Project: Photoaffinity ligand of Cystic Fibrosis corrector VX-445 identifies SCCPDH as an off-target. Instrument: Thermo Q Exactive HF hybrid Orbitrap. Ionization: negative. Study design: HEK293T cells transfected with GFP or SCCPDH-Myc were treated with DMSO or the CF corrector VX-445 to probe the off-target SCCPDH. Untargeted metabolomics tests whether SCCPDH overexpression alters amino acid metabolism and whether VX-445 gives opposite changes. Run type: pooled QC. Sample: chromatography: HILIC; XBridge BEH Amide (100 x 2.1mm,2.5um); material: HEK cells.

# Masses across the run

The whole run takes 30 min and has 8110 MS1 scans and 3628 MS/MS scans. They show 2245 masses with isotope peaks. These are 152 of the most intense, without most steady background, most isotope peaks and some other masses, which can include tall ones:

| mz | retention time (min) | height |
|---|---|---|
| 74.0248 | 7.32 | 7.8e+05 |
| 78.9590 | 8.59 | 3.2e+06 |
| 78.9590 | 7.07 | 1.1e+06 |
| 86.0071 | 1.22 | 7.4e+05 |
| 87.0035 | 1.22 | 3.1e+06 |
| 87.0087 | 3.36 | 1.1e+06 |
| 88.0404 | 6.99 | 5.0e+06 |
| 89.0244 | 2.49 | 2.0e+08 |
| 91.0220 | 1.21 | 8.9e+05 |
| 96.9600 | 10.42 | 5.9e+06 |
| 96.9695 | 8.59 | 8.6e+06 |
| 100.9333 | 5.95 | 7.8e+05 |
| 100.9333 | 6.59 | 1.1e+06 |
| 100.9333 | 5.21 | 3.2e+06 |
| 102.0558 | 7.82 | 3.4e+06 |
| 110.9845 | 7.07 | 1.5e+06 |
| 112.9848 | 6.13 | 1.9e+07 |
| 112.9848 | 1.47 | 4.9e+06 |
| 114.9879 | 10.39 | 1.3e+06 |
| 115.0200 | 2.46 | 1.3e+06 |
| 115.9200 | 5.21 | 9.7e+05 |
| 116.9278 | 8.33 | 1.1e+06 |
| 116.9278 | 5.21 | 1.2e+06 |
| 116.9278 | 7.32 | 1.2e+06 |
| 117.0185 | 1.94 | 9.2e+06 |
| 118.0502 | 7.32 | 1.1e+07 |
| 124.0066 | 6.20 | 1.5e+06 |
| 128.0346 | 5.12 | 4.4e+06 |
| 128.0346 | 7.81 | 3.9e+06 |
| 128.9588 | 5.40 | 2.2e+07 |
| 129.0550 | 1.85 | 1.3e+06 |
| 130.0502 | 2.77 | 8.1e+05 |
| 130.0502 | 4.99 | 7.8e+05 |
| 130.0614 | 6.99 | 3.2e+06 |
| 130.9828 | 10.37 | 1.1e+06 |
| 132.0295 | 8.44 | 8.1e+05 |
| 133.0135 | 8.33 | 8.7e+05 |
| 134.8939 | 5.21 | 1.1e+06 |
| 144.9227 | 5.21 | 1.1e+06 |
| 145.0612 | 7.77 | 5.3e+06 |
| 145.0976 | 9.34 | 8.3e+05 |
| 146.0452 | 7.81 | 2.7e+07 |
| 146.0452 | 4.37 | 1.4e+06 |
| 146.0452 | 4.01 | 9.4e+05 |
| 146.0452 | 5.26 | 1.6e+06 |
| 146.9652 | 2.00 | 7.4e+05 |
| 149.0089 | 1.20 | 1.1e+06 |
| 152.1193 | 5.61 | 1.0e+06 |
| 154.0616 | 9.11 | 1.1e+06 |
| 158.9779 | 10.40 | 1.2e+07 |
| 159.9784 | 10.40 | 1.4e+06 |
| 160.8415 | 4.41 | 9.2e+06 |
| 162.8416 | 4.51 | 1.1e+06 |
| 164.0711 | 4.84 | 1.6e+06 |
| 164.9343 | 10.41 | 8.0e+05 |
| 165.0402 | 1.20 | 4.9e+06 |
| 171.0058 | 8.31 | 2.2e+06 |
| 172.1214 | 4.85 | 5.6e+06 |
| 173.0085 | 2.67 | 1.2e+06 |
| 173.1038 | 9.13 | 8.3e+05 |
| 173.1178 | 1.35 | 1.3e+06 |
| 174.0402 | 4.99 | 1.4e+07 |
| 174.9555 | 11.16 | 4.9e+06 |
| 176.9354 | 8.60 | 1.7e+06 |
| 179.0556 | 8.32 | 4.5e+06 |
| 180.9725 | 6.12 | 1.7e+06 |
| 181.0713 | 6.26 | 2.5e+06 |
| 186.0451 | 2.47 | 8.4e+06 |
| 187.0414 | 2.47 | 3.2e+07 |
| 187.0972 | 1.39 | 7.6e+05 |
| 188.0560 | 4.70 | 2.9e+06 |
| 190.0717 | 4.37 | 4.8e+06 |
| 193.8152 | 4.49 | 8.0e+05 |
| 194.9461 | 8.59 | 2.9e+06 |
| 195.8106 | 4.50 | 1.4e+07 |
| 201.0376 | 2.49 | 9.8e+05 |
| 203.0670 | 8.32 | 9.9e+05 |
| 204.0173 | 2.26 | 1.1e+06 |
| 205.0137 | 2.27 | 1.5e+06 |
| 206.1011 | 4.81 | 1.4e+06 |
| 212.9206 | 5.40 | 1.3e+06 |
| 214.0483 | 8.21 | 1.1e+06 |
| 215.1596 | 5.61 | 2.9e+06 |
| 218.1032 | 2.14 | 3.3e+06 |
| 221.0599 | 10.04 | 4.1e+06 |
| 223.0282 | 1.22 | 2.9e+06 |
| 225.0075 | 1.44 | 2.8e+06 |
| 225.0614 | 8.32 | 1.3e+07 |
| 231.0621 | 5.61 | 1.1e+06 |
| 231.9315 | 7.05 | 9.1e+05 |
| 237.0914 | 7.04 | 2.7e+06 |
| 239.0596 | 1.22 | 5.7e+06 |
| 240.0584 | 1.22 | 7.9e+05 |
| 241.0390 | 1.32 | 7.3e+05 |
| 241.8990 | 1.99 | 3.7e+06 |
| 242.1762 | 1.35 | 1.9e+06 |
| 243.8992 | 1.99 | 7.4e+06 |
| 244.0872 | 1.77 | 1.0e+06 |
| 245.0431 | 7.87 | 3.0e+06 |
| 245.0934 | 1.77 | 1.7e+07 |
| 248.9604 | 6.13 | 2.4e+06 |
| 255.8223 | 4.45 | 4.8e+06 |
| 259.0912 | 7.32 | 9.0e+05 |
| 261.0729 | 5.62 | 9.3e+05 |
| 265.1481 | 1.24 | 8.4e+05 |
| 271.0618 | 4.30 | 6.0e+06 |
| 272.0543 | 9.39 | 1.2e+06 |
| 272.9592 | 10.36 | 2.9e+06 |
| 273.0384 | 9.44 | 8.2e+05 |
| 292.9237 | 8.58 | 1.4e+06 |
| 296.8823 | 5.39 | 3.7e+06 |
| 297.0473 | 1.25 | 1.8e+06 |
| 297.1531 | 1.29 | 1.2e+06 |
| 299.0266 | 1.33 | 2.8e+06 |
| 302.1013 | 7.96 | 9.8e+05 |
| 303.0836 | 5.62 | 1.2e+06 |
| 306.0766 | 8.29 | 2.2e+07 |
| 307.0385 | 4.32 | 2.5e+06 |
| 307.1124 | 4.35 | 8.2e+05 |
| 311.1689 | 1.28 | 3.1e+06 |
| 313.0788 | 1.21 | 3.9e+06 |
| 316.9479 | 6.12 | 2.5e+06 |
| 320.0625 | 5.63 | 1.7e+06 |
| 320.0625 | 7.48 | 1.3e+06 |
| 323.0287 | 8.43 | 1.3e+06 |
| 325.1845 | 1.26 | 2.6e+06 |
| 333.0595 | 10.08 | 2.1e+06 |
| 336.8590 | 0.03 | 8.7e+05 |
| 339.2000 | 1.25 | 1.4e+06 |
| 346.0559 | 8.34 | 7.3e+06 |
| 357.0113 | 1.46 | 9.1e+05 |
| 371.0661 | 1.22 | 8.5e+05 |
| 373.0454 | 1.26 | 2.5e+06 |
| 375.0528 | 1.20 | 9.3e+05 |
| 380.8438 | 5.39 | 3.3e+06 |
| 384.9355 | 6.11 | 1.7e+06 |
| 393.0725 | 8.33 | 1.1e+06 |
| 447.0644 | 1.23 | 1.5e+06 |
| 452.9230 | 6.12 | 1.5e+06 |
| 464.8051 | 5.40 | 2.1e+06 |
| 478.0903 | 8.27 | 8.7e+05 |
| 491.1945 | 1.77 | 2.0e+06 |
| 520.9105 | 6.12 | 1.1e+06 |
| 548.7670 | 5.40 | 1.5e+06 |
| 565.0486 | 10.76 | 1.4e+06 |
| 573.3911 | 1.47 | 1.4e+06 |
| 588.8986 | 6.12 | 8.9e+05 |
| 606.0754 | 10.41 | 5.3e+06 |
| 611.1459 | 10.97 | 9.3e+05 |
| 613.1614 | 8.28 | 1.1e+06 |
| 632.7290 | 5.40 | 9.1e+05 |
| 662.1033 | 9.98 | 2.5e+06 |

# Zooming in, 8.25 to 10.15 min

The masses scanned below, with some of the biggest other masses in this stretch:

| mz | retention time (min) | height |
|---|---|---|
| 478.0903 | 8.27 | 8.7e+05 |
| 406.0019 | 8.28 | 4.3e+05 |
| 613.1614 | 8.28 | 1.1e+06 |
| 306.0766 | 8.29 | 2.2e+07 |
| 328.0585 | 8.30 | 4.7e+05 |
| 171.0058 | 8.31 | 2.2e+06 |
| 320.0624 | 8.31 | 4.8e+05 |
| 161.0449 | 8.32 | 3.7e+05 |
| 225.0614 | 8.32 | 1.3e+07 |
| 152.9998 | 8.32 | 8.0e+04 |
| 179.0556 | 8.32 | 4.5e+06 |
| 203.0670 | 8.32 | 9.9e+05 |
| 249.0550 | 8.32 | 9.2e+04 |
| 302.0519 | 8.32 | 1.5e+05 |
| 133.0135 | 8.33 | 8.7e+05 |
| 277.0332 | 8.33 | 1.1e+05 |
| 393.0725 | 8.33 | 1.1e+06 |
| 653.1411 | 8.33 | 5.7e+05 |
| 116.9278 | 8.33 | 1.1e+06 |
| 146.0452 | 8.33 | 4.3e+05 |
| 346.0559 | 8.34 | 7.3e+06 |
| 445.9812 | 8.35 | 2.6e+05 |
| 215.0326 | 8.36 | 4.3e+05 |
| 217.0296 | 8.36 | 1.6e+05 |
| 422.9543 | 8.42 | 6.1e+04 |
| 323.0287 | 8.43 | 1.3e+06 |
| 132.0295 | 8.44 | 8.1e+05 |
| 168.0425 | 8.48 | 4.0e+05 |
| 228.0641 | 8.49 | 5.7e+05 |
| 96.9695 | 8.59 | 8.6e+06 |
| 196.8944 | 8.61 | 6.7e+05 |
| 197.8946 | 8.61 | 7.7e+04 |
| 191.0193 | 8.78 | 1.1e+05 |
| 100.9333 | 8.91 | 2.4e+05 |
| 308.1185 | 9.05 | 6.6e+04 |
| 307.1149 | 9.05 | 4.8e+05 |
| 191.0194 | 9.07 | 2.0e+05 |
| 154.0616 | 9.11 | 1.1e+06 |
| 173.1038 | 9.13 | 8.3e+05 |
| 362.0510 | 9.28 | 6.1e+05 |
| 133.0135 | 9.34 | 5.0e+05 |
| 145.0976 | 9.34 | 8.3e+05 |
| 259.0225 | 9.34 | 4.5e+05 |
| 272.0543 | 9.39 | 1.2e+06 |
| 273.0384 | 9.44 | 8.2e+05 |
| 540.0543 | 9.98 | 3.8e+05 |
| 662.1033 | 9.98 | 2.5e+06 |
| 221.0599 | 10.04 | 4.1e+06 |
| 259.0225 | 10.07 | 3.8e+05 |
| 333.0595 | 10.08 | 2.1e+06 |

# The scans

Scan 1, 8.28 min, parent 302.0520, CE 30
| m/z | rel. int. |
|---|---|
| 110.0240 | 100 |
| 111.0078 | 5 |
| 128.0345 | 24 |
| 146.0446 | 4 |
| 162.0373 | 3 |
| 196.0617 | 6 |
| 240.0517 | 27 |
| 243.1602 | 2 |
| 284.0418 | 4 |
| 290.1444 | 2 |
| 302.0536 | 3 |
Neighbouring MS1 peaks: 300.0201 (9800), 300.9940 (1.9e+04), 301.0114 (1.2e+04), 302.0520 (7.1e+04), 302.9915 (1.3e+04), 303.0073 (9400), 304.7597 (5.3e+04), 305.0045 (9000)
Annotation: C11H12NO9-; most likely C11H13NO9 as [M-H]-. No structure assigned.
Peak formulas, by exact mass:
110.0240: C5H4NO2-
111.0078: C5H3O3-
128.0345: C5H6NO3-
196.0617: C9H10NO4-
240.0517: C10H10NO6- (CH2O3 lost)
302.0536: C11H12NO9- (precursor)
Possible structures for C11H13NO9 [M-H]- (probability):
O=C(O)CCC(C(=O)O)N1C(=O)CC(O)(CC(=O)O)C1=O 0.12
O=C(O)C=C(CC(=O)NC(CCC(=O)O)C(=O)O)C(=O)O (in silico) 0.11
something else 0.77

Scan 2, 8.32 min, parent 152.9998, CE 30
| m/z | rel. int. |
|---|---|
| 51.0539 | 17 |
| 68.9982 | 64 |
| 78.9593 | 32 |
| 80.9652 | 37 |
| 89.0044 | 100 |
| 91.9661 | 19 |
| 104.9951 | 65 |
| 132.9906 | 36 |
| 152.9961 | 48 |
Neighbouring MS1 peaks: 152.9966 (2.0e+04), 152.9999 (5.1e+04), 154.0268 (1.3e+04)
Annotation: Tentative composition C4H3F2O4-.

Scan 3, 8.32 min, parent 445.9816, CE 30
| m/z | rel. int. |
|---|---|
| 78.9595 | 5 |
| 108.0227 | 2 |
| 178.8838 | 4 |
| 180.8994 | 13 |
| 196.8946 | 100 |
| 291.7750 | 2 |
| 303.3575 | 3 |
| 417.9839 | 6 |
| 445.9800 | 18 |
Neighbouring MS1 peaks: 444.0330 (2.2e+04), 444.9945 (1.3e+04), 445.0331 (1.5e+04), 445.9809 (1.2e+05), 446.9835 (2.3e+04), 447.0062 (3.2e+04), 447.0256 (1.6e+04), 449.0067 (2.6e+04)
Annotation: Likely inorganic or metal-containing ion.

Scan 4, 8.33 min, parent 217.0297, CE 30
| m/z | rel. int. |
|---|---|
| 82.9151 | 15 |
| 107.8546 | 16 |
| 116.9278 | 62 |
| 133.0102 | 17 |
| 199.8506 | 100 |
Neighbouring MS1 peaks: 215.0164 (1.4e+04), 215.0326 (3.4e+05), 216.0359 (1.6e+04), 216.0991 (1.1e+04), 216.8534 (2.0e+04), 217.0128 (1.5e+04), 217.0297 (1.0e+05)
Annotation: Likely inorganic or metal-containing ion.

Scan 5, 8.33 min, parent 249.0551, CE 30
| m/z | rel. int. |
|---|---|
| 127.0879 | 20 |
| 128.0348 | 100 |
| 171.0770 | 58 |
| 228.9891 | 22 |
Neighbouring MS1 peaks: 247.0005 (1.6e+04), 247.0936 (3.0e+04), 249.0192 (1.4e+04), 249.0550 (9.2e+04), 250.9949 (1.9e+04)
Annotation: [M-H]- of C8H14N2O5S: gamma-Glutamylcysteine, NC(CCC(=O)NC(CS)C(=O)O)C(=O)O.
Peak formulas, by exact mass:
127.0879: C6H11N2O-
128.0348: C5H6NO3- from *C(=O)CCC(N)C(=O)O
171.0770: C7H11N2O3- (CH2O2S lost)
Possible structures for C8H14N2O5S [M-H]- (probability):
gamma-Glutamylcysteine, NC(CCC(=O)NC(CS)C(=O)O)C(=O)O 0.90
something else 0.10

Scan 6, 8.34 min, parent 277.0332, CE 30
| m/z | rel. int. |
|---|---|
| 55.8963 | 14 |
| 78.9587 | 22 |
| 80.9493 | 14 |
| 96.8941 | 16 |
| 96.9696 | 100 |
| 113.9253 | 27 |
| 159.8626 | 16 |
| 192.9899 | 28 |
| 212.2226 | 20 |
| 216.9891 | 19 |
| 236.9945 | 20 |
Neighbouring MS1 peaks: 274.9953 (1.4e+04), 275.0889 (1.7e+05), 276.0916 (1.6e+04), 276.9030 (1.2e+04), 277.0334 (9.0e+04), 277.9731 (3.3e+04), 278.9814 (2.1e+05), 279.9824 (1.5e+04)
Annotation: The ion is C6H14O10P-.
Peak formulas, by exact mass:
78.9587: O3P-
96.9696: H2O4P-
192.9899: C5H6O6P-

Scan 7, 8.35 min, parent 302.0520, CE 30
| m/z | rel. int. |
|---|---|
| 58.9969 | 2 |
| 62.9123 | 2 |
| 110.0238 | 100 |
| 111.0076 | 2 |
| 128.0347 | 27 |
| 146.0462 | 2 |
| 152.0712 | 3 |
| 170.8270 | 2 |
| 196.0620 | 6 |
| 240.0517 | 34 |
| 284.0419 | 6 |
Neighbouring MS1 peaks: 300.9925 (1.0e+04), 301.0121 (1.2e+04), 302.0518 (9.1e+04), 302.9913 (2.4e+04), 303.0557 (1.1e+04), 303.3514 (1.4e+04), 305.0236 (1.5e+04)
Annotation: C11H12NO9-; most likely C11H13NO9 as [M-H]-. No structure assigned. Class: Carboxylic acids and derivatives.
Peak formulas, by exact mass:
110.0238: C5H4NO2-
128.0347: C5H6NO3-
196.0620: C9H10NO4-
240.0517: C10H10NO6- (CH2O3 lost)
Possible structures for C11H13NO9 [M-H]- (probability):
O=C(O)CCC(C(=O)O)N1C(=O)CC(O)(CC(=O)O)C1=O 0.12
O=C(O)C=C(CC(=O)NC(CCC(=O)O)C(=O)O)C(=O)O (in silico) 0.11
something else 0.77

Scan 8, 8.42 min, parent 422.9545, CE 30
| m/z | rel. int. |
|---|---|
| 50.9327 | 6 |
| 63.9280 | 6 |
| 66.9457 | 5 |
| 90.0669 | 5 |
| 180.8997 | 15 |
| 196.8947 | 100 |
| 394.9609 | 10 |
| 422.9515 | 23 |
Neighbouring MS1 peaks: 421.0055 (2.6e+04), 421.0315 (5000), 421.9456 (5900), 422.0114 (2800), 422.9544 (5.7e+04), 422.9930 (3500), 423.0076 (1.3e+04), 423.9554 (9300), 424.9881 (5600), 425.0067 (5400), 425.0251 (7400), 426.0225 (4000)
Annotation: Likely inorganic or metal-containing ion.

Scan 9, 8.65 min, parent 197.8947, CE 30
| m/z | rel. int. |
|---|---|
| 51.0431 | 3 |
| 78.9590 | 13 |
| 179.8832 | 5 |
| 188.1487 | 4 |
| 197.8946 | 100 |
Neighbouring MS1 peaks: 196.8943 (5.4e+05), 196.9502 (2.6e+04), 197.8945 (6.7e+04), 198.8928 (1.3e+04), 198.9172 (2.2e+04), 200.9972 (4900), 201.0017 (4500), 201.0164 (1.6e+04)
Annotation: Likely inorganic or metal-containing ion.

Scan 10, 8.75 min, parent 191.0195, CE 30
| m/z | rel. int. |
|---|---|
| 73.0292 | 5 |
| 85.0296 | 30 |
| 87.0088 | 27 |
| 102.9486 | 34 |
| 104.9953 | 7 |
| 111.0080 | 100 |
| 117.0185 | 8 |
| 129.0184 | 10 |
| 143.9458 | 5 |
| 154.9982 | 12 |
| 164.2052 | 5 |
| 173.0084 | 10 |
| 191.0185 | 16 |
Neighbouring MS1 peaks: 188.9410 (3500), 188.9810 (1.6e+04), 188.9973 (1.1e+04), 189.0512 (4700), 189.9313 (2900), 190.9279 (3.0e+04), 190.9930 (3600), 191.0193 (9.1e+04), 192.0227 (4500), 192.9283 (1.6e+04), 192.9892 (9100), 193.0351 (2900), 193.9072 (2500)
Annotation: [M-H]- of Citric acid (C6H8O7); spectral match. O=C(O)CC(O)(CC(=O)O)C(=O)O.
Peak formulas, by exact mass:
85.0296: C4H5O2-
87.0088: C3H3O3-
111.0080: C5H3O3- (CH4O4 lost)
129.0184: C5H5O4- (CH2O3 lost)
173.0084: C6H5O6- (H2O lost)
191.0185: C6H7O7- (precursor)

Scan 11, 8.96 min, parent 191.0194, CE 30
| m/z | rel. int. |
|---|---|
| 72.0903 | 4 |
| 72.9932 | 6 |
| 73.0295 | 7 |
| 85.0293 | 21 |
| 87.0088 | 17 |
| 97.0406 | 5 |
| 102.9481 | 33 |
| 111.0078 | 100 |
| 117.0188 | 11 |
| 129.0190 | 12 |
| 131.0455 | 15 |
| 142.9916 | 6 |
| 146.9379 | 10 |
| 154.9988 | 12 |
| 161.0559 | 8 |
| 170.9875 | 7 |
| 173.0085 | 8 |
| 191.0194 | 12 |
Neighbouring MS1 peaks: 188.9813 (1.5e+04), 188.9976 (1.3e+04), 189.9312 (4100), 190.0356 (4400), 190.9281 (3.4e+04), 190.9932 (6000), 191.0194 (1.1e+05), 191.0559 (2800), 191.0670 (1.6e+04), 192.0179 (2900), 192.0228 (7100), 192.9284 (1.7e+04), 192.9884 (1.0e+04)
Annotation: C6H7O7-; most likely C6H8O7 as [M-H]-. No structure assigned. Class: Carboxylic acids and derivatives.
Peak formulas, by exact mass:
72.9932: C2HO3-
73.0295: C3H5O2-
85.0293: C4H5O2-
87.0088: C3H3O3-
111.0078: C5H3O3- (CH4O4 lost)
117.0188: C4H5O4- (C2H2O3 lost)
129.0190: C5H5O4- (CH2O3 lost)
173.0085: C6H5O6- (H2O lost)
191.0194: C6H7O7- (precursor)
Possible structures for C6H8O7 [M-H]- (probability):
Citric acid, O=C(O)CC(O)(CC(=O)O)C(=O)O 0.18
Isocitric acid, O=C(O)CC(C(=O)O)C(O)C(=O)O 0.14
2-(dioxiran-3-ylmethyl)-2-hydroxybutanedioic acid, O=C(O)CC(O)(CC1OO1)C(=O)O 0.03
something else 0.65

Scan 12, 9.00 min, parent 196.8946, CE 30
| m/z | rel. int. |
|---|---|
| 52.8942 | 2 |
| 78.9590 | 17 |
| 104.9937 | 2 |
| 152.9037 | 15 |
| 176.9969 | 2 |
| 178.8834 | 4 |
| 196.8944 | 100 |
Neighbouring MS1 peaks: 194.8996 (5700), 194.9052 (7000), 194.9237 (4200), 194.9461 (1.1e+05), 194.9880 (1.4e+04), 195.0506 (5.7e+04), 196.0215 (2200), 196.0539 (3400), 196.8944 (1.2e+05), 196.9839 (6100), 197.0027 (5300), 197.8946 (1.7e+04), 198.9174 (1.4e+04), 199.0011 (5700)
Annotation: Likely inorganic or metal-containing ion. This scan alone may not settle the call.

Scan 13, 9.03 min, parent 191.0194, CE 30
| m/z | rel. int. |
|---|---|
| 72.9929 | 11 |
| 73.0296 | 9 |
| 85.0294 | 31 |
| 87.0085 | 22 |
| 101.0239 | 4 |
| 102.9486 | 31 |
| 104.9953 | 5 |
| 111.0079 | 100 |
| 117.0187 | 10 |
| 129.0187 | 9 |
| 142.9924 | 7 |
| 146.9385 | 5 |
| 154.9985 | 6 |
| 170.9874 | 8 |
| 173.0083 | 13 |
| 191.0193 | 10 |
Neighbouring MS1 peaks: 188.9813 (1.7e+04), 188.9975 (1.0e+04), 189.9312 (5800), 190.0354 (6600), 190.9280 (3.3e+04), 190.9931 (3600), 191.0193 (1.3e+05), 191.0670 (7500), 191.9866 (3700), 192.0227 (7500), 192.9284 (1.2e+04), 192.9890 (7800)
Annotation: C6H7O7-; most likely C6H8O7 as [M-H]-. No structure assigned.
Peak formulas, by exact mass:
72.9929: C2HO3-
73.0296: C3H5O2-
85.0294: C4H5O2-
87.0085: C3H3O3-
101.0239: C4H5O3- (C2H2O4 lost)
111.0079: C5H3O3- (CH4O4 lost)
117.0187: C4H5O4- (C2H2O3 lost)
129.0187: C5H5O4- (CH2O3 lost)
173.0083: C6H5O6- (H2O lost)
191.0193: C6H7O7- (precursor)
Possible structures for C6H8O7 [M-H]- (probability):
Citric acid, O=C(O)CC(O)(CC(=O)O)C(=O)O 0.19
Isocitric acid, O=C(O)CC(C(=O)O)C(O)C(=O)O 0.14
2-(dioxiran-3-ylmethyl)-2-hydroxybutanedioic acid, O=C(O)CC(O)(CC1OO1)C(=O)O 0.03
something else 0.64

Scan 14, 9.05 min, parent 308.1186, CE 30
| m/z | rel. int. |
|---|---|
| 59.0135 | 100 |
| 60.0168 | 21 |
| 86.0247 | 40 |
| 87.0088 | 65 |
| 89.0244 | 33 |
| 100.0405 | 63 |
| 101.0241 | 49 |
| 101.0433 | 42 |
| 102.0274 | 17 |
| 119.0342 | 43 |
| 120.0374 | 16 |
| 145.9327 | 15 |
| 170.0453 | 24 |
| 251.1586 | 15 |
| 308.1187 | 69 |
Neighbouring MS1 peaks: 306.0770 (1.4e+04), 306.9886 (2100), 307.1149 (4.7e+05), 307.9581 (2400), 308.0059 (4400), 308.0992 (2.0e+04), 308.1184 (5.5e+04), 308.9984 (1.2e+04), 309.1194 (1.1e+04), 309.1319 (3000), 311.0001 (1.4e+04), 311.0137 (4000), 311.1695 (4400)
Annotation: No formula scored well. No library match.

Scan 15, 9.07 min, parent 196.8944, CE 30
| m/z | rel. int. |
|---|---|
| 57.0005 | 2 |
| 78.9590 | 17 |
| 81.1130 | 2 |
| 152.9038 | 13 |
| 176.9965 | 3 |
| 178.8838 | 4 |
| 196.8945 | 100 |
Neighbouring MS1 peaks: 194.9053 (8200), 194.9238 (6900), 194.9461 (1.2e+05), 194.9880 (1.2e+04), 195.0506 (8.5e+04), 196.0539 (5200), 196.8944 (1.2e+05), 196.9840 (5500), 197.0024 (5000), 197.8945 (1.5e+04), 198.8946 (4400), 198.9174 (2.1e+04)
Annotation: Likely inorganic or metal-containing ion. This scan alone may not settle the call.

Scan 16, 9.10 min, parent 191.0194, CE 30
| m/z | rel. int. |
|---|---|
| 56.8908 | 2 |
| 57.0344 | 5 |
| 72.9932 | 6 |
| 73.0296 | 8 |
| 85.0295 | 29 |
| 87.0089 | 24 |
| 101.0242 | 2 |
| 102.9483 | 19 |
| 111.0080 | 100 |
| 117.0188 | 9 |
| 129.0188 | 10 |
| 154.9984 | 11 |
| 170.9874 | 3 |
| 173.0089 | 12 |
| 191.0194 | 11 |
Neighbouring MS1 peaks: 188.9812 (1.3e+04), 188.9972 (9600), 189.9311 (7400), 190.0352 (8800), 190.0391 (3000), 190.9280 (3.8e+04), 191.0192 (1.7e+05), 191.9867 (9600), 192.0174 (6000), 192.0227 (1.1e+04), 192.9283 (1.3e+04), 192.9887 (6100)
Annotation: [M-H]- of Citric acid (C6H8O7); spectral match. C(C(=O)O)C(O)(CC(=O)O)C(=O)O The spectrum does not separate it from Isocitric acid (O=C(O)CC(C(=O)O)C(O)C(=O)O).
Peak formulas, by exact mass:
57.0344: C3H5O-
85.0295: C4H5O2-
87.0089: C3H3O3-
111.0080: C5H3O3- (CH4O4 lost)
129.0188: C5H5O4- (CH2O3 lost)
173.0089: C6H5O6- (H2O lost)
191.0194: C6H7O7- (precursor)

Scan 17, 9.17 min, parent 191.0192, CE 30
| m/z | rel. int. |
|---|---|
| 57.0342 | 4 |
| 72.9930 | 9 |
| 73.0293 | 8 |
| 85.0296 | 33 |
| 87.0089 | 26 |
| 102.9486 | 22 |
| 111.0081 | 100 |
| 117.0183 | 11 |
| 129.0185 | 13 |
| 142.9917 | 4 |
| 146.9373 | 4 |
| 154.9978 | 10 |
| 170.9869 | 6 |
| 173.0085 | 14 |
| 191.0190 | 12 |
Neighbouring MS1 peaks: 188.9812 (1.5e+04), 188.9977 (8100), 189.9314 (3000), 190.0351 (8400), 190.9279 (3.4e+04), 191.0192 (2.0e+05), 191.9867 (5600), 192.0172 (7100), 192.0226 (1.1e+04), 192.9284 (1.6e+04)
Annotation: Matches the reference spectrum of Citric acid. Formula C6H8O7, ion [M-H]-, structure O=C(O)CC(O)(CC(=O)O)C(=O)O. Alternative with the same formula: Isocitric acid (O=C(O)CC(C(=O)O)C(O)C(=O)O).
Peak formulas, by exact mass:
57.0342: C3H5O-
85.0296: C4H5O2-
87.0089: C3H3O3-
111.0081: C5H3O3- (CH4O4 lost)
129.0185: C5H5O4- (CH2O3 lost)
173.0085: C6H5O6- (H2O lost)
191.0190: C6H7O7- (precursor)

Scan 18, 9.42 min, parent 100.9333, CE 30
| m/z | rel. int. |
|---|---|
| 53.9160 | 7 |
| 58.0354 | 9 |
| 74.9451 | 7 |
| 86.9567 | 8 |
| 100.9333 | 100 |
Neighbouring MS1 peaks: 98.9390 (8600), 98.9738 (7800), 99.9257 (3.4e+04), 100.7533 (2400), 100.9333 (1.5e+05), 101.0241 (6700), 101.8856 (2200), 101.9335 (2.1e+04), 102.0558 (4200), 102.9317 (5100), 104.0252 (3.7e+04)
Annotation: Likely inorganic or metal-containing ion.

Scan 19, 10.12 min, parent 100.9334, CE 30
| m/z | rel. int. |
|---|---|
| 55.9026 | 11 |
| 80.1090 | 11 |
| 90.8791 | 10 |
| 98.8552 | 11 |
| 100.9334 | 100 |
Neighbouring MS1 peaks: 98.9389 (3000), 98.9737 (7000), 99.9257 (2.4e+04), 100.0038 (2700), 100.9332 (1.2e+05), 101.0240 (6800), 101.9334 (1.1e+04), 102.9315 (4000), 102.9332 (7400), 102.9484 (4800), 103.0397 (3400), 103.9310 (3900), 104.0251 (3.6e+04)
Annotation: Likely inorganic or metal-containing ion.

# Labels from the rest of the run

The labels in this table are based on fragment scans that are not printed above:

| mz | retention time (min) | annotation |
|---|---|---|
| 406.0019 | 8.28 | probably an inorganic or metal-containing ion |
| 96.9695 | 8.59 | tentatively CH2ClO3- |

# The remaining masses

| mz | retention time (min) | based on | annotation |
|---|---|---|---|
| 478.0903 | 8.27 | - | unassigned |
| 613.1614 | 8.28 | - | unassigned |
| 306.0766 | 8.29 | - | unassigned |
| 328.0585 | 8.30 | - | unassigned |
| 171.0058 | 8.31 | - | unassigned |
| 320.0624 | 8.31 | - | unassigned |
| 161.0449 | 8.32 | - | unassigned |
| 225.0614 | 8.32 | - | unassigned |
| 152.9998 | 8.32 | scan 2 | tentatively C4H3F2O4- |
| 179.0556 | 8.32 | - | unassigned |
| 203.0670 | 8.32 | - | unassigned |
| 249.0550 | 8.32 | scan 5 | gamma-Glutamylcysteine, C8H14N2O5S [M-H]- |
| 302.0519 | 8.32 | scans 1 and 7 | probably C11H13NO9 [M-H]- |
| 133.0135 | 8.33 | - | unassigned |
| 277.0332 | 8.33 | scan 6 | C6H14O10P- |
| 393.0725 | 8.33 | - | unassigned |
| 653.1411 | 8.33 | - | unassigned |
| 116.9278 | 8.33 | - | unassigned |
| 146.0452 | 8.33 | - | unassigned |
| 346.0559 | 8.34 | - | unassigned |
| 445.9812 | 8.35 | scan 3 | probably an inorganic or metal-containing ion |
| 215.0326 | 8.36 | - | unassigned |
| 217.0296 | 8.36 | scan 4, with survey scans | probably an isotope peak of 215.0326 |
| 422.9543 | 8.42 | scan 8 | probably an inorganic or metal-containing ion |
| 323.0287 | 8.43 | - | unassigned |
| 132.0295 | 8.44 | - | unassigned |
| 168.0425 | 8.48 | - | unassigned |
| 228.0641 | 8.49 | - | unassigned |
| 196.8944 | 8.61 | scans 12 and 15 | probably an inorganic or metal-containing ion |
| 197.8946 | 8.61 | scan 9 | probably an inorganic or metal-containing ion |
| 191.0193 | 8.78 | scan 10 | putatively Citric acid, C6H8O7 [M-H]- |
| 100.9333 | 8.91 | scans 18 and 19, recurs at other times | probably an inorganic or metal-containing ion (perhaps background, or a peak's tail) |
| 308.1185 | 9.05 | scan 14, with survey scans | probably an isotope peak of 307.1149 |
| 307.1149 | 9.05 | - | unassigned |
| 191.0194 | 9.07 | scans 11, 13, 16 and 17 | putatively Citric acid or an isomer, C6H8O7 [M-H]- |
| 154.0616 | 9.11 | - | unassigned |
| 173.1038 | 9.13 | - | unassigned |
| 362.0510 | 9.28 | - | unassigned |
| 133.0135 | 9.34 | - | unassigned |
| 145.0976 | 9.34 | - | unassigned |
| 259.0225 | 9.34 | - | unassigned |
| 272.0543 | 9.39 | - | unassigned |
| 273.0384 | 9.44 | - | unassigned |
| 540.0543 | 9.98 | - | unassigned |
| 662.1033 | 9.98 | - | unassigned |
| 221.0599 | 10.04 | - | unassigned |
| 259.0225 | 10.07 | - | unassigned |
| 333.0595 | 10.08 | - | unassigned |